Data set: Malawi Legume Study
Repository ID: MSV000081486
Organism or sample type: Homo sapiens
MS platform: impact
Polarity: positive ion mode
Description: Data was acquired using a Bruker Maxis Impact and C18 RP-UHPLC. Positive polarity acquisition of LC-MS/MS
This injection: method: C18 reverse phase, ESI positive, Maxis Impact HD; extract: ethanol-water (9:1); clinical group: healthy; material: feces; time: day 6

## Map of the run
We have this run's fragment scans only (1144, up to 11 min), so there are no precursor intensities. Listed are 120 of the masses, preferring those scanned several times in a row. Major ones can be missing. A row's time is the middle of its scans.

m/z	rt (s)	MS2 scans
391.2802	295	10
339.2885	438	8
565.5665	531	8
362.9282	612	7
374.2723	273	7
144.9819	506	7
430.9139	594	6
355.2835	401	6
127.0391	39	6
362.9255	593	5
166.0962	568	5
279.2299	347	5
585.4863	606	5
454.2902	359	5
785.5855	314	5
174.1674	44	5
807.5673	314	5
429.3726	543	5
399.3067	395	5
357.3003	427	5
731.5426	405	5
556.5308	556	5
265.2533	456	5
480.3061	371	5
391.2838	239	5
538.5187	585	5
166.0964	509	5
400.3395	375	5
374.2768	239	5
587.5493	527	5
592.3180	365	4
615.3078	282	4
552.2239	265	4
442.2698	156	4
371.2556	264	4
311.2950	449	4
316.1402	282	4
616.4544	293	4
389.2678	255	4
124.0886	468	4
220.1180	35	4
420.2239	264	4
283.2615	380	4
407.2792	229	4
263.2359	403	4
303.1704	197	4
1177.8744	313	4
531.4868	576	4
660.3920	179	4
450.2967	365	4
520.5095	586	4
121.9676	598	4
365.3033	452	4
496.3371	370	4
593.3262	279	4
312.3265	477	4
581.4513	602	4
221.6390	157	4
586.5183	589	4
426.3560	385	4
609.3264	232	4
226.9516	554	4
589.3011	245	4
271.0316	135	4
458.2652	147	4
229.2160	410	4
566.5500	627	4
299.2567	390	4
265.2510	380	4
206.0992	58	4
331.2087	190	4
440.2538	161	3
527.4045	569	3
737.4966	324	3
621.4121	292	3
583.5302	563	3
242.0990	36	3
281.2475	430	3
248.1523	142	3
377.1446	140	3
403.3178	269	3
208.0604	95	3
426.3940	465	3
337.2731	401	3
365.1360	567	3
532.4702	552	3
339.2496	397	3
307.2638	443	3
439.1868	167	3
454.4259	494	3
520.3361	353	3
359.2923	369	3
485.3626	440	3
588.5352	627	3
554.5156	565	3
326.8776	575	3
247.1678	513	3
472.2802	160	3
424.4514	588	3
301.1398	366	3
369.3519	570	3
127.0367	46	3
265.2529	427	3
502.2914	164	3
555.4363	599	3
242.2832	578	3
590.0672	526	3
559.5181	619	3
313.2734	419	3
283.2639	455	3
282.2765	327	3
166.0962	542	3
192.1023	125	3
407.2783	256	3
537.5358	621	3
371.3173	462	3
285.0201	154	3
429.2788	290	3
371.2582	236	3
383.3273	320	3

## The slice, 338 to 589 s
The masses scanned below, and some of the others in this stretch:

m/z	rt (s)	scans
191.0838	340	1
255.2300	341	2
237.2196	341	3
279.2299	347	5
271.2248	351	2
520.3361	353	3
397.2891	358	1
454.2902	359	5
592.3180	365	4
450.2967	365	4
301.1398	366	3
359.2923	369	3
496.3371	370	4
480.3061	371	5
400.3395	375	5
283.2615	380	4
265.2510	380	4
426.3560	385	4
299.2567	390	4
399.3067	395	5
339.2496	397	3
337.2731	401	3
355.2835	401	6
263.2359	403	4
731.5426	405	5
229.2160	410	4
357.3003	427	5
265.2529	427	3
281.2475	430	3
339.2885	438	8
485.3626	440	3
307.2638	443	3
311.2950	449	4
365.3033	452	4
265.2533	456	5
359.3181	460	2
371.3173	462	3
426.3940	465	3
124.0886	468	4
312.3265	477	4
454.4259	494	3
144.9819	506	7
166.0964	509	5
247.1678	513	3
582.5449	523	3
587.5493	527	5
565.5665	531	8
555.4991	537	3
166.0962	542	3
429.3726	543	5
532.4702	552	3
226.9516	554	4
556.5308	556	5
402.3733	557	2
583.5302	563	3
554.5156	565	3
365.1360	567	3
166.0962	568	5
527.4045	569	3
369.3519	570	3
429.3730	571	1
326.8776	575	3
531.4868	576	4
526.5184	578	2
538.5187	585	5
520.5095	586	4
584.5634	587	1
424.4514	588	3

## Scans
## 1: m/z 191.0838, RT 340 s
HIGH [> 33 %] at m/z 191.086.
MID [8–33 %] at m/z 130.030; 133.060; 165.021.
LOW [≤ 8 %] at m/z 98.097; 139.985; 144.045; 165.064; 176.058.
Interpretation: Best ion formula, uncertain: C15H11+. A better scan would help confirm this.

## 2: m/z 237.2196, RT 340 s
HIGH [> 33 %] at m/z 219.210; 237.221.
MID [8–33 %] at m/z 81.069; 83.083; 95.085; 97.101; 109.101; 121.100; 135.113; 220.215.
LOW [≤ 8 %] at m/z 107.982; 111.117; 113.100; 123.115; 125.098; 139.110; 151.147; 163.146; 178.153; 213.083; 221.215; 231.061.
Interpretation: Composition C16H29O+; not identified further.

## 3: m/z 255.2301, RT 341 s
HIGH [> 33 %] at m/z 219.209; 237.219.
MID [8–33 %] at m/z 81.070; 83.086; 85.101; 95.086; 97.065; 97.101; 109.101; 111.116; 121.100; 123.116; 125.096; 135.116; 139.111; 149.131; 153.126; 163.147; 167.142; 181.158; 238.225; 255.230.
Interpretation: Composition C16H31O2+; not identified further.

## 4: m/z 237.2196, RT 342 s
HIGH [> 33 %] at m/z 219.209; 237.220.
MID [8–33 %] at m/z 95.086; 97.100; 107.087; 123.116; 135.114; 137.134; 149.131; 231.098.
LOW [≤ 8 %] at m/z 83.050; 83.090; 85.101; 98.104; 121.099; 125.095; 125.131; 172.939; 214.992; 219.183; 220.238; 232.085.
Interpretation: Composition C16H29O+; not identified further.
Structure candidates for C16H28O [M+H]+, most likely first: Ambroxide, CC1(C)CCCC2(C)C1CCC1(C)OCCC12: 11% | none of these: 89%

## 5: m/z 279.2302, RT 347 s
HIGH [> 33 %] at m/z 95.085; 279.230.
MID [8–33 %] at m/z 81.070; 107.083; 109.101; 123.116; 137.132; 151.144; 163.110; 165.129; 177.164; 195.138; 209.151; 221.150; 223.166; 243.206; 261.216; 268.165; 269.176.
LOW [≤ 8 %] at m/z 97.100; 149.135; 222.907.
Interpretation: Composition C18H31O2+; not identified further.

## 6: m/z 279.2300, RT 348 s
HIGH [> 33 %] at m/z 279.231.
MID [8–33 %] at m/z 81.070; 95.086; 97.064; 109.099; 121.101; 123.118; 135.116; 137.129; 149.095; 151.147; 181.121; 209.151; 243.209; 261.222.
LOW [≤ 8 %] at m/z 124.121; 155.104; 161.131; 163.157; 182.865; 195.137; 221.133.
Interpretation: Composition C18H31O2+; not identified further.

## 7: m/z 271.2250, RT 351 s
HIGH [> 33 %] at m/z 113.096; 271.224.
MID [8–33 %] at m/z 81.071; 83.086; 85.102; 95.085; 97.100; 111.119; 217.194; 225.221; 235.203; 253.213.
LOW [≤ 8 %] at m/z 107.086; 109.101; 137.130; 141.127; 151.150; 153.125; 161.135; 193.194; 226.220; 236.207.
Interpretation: Ion C16H31O3+, likely [M+H]+ of C16H30O3; structure open.
Structure candidates for C16H30O3 [M+H]+, most likely first: 10-keto palmitic acid, CCCCCCC(=O)CCCCCCCCC(=O)O: 27% | none of these: 73%

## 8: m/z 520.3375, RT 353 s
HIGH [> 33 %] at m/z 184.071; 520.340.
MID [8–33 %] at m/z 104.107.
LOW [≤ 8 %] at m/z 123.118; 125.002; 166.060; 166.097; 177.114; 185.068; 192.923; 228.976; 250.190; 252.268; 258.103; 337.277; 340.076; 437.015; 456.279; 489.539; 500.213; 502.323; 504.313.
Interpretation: Level 3: LPC 18:2 | C26H50NO7P | [M+H]+.

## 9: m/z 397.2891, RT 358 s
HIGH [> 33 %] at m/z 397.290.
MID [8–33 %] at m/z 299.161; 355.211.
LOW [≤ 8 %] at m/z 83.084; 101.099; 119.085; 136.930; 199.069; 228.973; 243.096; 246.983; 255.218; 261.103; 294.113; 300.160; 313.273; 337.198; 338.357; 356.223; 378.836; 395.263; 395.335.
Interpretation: Best ion formula, uncertain: C21H42NaO5+. This ion alone may not settle the call.

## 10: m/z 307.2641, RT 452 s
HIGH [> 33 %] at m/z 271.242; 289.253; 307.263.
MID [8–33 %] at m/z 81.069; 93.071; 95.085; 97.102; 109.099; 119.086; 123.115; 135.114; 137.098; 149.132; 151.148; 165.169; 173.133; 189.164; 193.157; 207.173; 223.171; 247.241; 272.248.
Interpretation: Composition C20H35O2+; not identified further.

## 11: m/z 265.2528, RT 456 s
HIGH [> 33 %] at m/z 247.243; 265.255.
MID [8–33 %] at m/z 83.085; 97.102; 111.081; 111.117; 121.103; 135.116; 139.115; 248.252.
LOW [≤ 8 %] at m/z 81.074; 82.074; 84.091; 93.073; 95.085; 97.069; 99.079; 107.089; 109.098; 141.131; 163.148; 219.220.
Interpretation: Composition C18H33O+; not identified further.

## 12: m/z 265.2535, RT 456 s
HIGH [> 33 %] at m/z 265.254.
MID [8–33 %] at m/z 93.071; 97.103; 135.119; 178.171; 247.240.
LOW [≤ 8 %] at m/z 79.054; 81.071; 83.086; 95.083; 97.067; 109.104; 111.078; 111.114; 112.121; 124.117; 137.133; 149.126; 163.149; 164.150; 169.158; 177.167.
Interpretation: Composition C18H33O+; not identified further.

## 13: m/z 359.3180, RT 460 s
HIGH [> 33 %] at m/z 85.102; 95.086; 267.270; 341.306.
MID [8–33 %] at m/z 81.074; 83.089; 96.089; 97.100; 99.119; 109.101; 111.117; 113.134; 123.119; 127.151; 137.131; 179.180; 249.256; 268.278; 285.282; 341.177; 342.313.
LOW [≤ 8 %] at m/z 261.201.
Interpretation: A weak lead: MG 18:0, C21H42O4, [M+H]+. A better scan would help confirm this.

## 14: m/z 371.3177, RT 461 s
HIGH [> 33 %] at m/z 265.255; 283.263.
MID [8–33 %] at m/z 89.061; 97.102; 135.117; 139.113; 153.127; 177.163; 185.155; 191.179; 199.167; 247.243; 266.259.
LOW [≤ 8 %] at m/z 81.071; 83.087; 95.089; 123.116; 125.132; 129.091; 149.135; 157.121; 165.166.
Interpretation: Ion C22H43O4+, likely [M+H]+ of C22H42O4; structure open. Likely class: Fatty Acyls.
Structure candidates for C22H42O4 [M+H]+, most likely first: 12-butanoyloxyoctadecanoic acid, CCCCCCC(CCCCCCCCCCC(=O)O)OC(=O)CCC: 9% | 9-butanoyloxyoctadecanoic acid, CCCCCCCCCC(CCCCCCCC(=O)O)OC(=O)CCC: 6% | none of these: 85%

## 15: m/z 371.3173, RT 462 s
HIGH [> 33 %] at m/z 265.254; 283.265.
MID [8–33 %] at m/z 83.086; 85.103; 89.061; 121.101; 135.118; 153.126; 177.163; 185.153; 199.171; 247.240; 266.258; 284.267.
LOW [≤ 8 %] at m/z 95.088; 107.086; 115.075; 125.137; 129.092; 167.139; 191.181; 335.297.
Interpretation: Ion C22H43O4+, likely [M+H]+ of C22H42O4; structure open. Likely class: Fatty Acyls.
Structure candidates for C22H42O4 [M+H]+, most likely first: 12-butanoyloxyoctadecanoic acid, CCCCCCC(CCCCCCCCCCC(=O)O)OC(=O)CCC: 9% | 9-butanoyloxyoctadecanoic acid, CCCCCCCCCC(CCCCCCCC(=O)O)OC(=O)CCC: 6% | none of these: 85%

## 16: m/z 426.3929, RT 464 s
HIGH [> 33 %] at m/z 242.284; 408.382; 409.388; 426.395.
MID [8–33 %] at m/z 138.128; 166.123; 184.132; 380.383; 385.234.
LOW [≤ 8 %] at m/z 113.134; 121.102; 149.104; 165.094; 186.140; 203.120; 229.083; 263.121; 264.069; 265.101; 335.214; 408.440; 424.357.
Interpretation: Ion C26H52NO3+, likely [M+H]+ of C26H51NO3; structure open.
Structure candidates for C26H51NO3 [M+H]+, most likely first: CCCCCCCCCCCCCCCCNC(=O)CCCCCCCCC(=O)O (in silico): 18% | none of these: 82%

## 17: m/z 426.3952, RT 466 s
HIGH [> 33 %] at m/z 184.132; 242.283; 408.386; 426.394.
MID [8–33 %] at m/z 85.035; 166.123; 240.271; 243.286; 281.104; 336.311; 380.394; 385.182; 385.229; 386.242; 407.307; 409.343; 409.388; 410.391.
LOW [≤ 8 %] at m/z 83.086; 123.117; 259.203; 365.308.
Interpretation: Ion C26H52NO3+, likely [M+H]+ of C26H51NO3; structure open.
Structure candidates for C26H51NO3 [M+H]+, most likely first: CCCCCCCCCCCCCCCCNC(=O)CCCCCCCCC(=O)O (in silico): 18% | none of these: 82%

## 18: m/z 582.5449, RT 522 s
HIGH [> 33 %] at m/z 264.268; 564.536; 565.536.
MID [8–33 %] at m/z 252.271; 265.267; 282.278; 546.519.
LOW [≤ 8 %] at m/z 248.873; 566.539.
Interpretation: Ion C36H72NO4+, likely [M+H]+ of C36H71NO4; structure open.

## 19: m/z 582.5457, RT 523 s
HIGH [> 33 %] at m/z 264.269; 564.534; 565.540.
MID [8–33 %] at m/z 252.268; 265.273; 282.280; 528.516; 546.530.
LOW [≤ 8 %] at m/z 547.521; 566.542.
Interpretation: Ion C36H72NO4+, likely [M+H]+ of C36H71NO4; structure open. Likely class: Sphingolipids.

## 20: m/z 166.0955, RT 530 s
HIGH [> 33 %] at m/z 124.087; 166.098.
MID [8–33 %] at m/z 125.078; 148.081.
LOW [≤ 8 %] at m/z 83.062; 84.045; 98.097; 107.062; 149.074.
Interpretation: Ion C8H12N3O+, likely [M+H]+ of C8H11N3O; structure open.
Structure candidates for C8H11N3O [M+H]+, most likely first: N-(4,6-dimethylpyrimidin-2-yl)acetamide, CC(=O)Nc1nc(C)cc(C)n1: 5% | N-(2,5-dimethylpyrimidin-4-yl)acetamide, CC(=O)Nc1nc(C)ncc1C (in silico): 5% | none of these: 90%

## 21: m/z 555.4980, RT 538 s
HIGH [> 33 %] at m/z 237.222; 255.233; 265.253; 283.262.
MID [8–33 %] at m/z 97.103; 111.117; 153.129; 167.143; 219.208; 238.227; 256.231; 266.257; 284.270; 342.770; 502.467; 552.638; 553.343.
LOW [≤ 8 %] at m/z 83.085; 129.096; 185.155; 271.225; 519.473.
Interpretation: [M+H]+ of C34H66O5; a weak lead is 11-(11-hydroxyhexadecanoyloxy)octadecanoic acid, CCCCCCCC(CCCCCCCCCC(=O)O)OC(=O)CCCCCCCCCC(O)CCCCC or something close to it.

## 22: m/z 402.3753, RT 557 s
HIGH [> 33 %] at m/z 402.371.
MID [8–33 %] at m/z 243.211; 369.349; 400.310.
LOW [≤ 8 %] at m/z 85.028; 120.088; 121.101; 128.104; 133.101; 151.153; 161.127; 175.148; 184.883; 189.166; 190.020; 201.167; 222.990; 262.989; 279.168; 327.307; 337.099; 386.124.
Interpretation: Best ion formula, uncertain: C27H48NO+. A better scan would help confirm this.

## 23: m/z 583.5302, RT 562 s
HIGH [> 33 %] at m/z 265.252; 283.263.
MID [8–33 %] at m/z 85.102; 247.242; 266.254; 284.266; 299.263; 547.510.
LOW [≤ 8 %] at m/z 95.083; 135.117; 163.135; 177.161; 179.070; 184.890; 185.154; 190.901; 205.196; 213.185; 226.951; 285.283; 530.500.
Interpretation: Ion C36H71O5+, likely [M+H]+ of C36H70O5; structure open.
Structure candidates for C36H70O5 [M+H]+, most likely first: 12-(12-hydroxyoctadecanoyloxy)octadecanoic acid, CCCCCCC(O)CCCCCCCCCCC(=O)OC(CCCCCC)CCCCCCCCCCC(=O)O: 13% | 12-(7-hydroxyoctadecanoyloxy)octadecanoic acid, CCCCCCCCCCCC(O)CCCCCC(=O)OC(CCCCCC)CCCCCCCCCCC(=O)O: 6% | none of these: 81%

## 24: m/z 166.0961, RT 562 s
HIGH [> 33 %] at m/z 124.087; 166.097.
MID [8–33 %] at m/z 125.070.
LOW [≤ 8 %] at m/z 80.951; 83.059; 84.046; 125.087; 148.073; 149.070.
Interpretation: Ion C8H12N3O+, likely [M+H]+ of C8H11N3O; structure open.
Structure candidates for C8H11N3O [M+H]+, most likely first: N-(2,5-dimethylpyrimidin-4-yl)acetamide, CC(=O)Nc1nc(C)ncc1C (in silico): 8% | N-(2,6-dimethylpyrimidin-4-yl)acetamide, CC(=O)Nc1cc(C)nc(C)n1 (in silico): 6% | N-(4,6-dimethylpyrimidin-2-yl)acetamide, CC(=O)Nc1nc(C)cc(C)n1: 6% | none of these: 80%

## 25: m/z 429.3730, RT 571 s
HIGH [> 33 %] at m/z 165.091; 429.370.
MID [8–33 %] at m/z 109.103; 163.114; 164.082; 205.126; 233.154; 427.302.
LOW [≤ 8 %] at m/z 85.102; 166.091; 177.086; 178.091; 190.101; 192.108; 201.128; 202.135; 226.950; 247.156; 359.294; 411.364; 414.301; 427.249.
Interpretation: Best ion formula, uncertain: C29H49O2+.

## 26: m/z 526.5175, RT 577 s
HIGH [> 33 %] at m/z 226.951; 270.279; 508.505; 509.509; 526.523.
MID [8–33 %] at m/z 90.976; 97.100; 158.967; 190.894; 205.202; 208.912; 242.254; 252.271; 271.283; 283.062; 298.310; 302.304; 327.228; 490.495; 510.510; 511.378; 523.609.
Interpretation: Best ion formula, uncertain: C33H68NO3+.

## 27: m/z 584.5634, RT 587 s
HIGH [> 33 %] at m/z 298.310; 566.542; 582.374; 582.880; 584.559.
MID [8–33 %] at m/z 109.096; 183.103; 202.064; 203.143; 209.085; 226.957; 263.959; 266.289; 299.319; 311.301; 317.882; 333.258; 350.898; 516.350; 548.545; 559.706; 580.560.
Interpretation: Neutral losses: 2 H2O to 548.545. Best ion formula, uncertain: C36H74NO4+. A better scan would help confirm this. Some main peaks are unassigned, so the spectrum may be mixed.

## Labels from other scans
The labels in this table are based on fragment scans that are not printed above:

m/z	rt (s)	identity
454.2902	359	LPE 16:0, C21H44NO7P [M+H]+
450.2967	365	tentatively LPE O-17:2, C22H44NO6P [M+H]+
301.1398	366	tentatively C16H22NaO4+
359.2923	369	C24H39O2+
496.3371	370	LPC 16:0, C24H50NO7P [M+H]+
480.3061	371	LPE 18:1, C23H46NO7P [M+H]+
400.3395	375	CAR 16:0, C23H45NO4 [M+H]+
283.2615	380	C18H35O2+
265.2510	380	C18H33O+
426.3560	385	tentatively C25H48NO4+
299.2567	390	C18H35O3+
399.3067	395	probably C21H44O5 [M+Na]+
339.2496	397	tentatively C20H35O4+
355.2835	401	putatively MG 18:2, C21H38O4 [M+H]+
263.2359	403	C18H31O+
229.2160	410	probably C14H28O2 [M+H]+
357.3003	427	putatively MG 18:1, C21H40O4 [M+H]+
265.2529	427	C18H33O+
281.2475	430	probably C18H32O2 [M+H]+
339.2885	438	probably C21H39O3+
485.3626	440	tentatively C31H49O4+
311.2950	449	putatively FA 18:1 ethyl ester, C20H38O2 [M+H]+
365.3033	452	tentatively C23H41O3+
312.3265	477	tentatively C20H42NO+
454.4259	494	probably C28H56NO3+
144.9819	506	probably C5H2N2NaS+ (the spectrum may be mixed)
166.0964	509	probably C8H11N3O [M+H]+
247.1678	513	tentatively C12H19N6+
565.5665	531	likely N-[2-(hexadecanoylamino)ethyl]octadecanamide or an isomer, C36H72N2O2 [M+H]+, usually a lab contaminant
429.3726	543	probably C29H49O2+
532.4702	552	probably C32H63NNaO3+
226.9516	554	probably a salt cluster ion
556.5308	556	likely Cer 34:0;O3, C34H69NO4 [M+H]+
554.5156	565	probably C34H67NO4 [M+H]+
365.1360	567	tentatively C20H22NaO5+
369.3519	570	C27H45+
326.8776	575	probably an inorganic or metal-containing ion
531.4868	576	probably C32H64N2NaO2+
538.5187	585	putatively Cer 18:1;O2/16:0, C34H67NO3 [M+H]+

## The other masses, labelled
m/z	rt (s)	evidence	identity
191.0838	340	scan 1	tentatively C15H11+
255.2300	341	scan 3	C16H31O2+
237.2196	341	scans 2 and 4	C16H29O+
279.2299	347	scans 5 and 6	C18H31O2+
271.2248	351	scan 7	probably C16H30O3 [M+H]+
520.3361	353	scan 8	LPC 18:2, C26H50NO7P [M+H]+
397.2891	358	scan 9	tentatively C21H42NaO5+
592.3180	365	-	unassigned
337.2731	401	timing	probably [M+H-H2O]+ of the molecule that gives 355.2835 (putatively MG 18:2)
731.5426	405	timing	probably [2M+Na]+ of the molecule that gives 355.2835 (putatively MG 18:2)
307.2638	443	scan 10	C20H35O2+
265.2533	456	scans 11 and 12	C18H33O+
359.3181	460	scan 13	tentatively MG 18:0, C21H42O4 [M+H]+
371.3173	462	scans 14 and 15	probably C22H42O4 [M+H]+
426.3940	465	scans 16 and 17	probably C26H51NO3 [M+H]+
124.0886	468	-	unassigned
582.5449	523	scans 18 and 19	probably C36H71NO4 [M+H]+
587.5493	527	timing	probably [M+Na]+ of the molecule that gives 565.5665 (likely N-[2-(hexadecanoylamino)ethyl]octadecanamide or an isomer), usually a lab contaminant
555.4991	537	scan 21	tentatively 11-(11-hydroxyhexadecanoyloxy)octadecanoic acid or an isomer, C34H66O5 [M+H]+
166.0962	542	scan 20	probably C8H11N3O [M+H]+
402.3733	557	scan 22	tentatively C27H48NO+
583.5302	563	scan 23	probably C36H70O5 [M+H]+
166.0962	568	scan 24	probably C8H11N3O [M+H]+
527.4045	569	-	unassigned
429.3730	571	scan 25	tentatively C29H49O2+
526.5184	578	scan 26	tentatively C33H68NO3+
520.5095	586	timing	probably [M+H-H2O]+ of the molecule that gives 538.5187 (putatively Cer 18:1;O2/16:0)
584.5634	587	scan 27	tentatively C36H74NO4+ (the spectrum may be mixed)
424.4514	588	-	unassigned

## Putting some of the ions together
- At 401 s, 3 masses probably come from one molecule, putatively MG 18:2 (C21H38O4): 355.2835 [M+H]+, 337.2731 [M+H-H2O]+ and 731.5426 [2M+Na]+.
- At 531 s, 2 masses probably come from one molecule, likely N-[2-(hexadecanoylamino)ethyl]octadecanamide or an isomer (C36H72N2O2), usually a lab contaminant: 565.5665 [M+H]+ and 587.5493 [M+Na]+.
- At 585 s, 2 masses probably come from one molecule, putatively Cer 18:1;O2/16:0 (C34H67NO3): 538.5187 [M+H]+ and 520.5095 [M+H-H2O]+.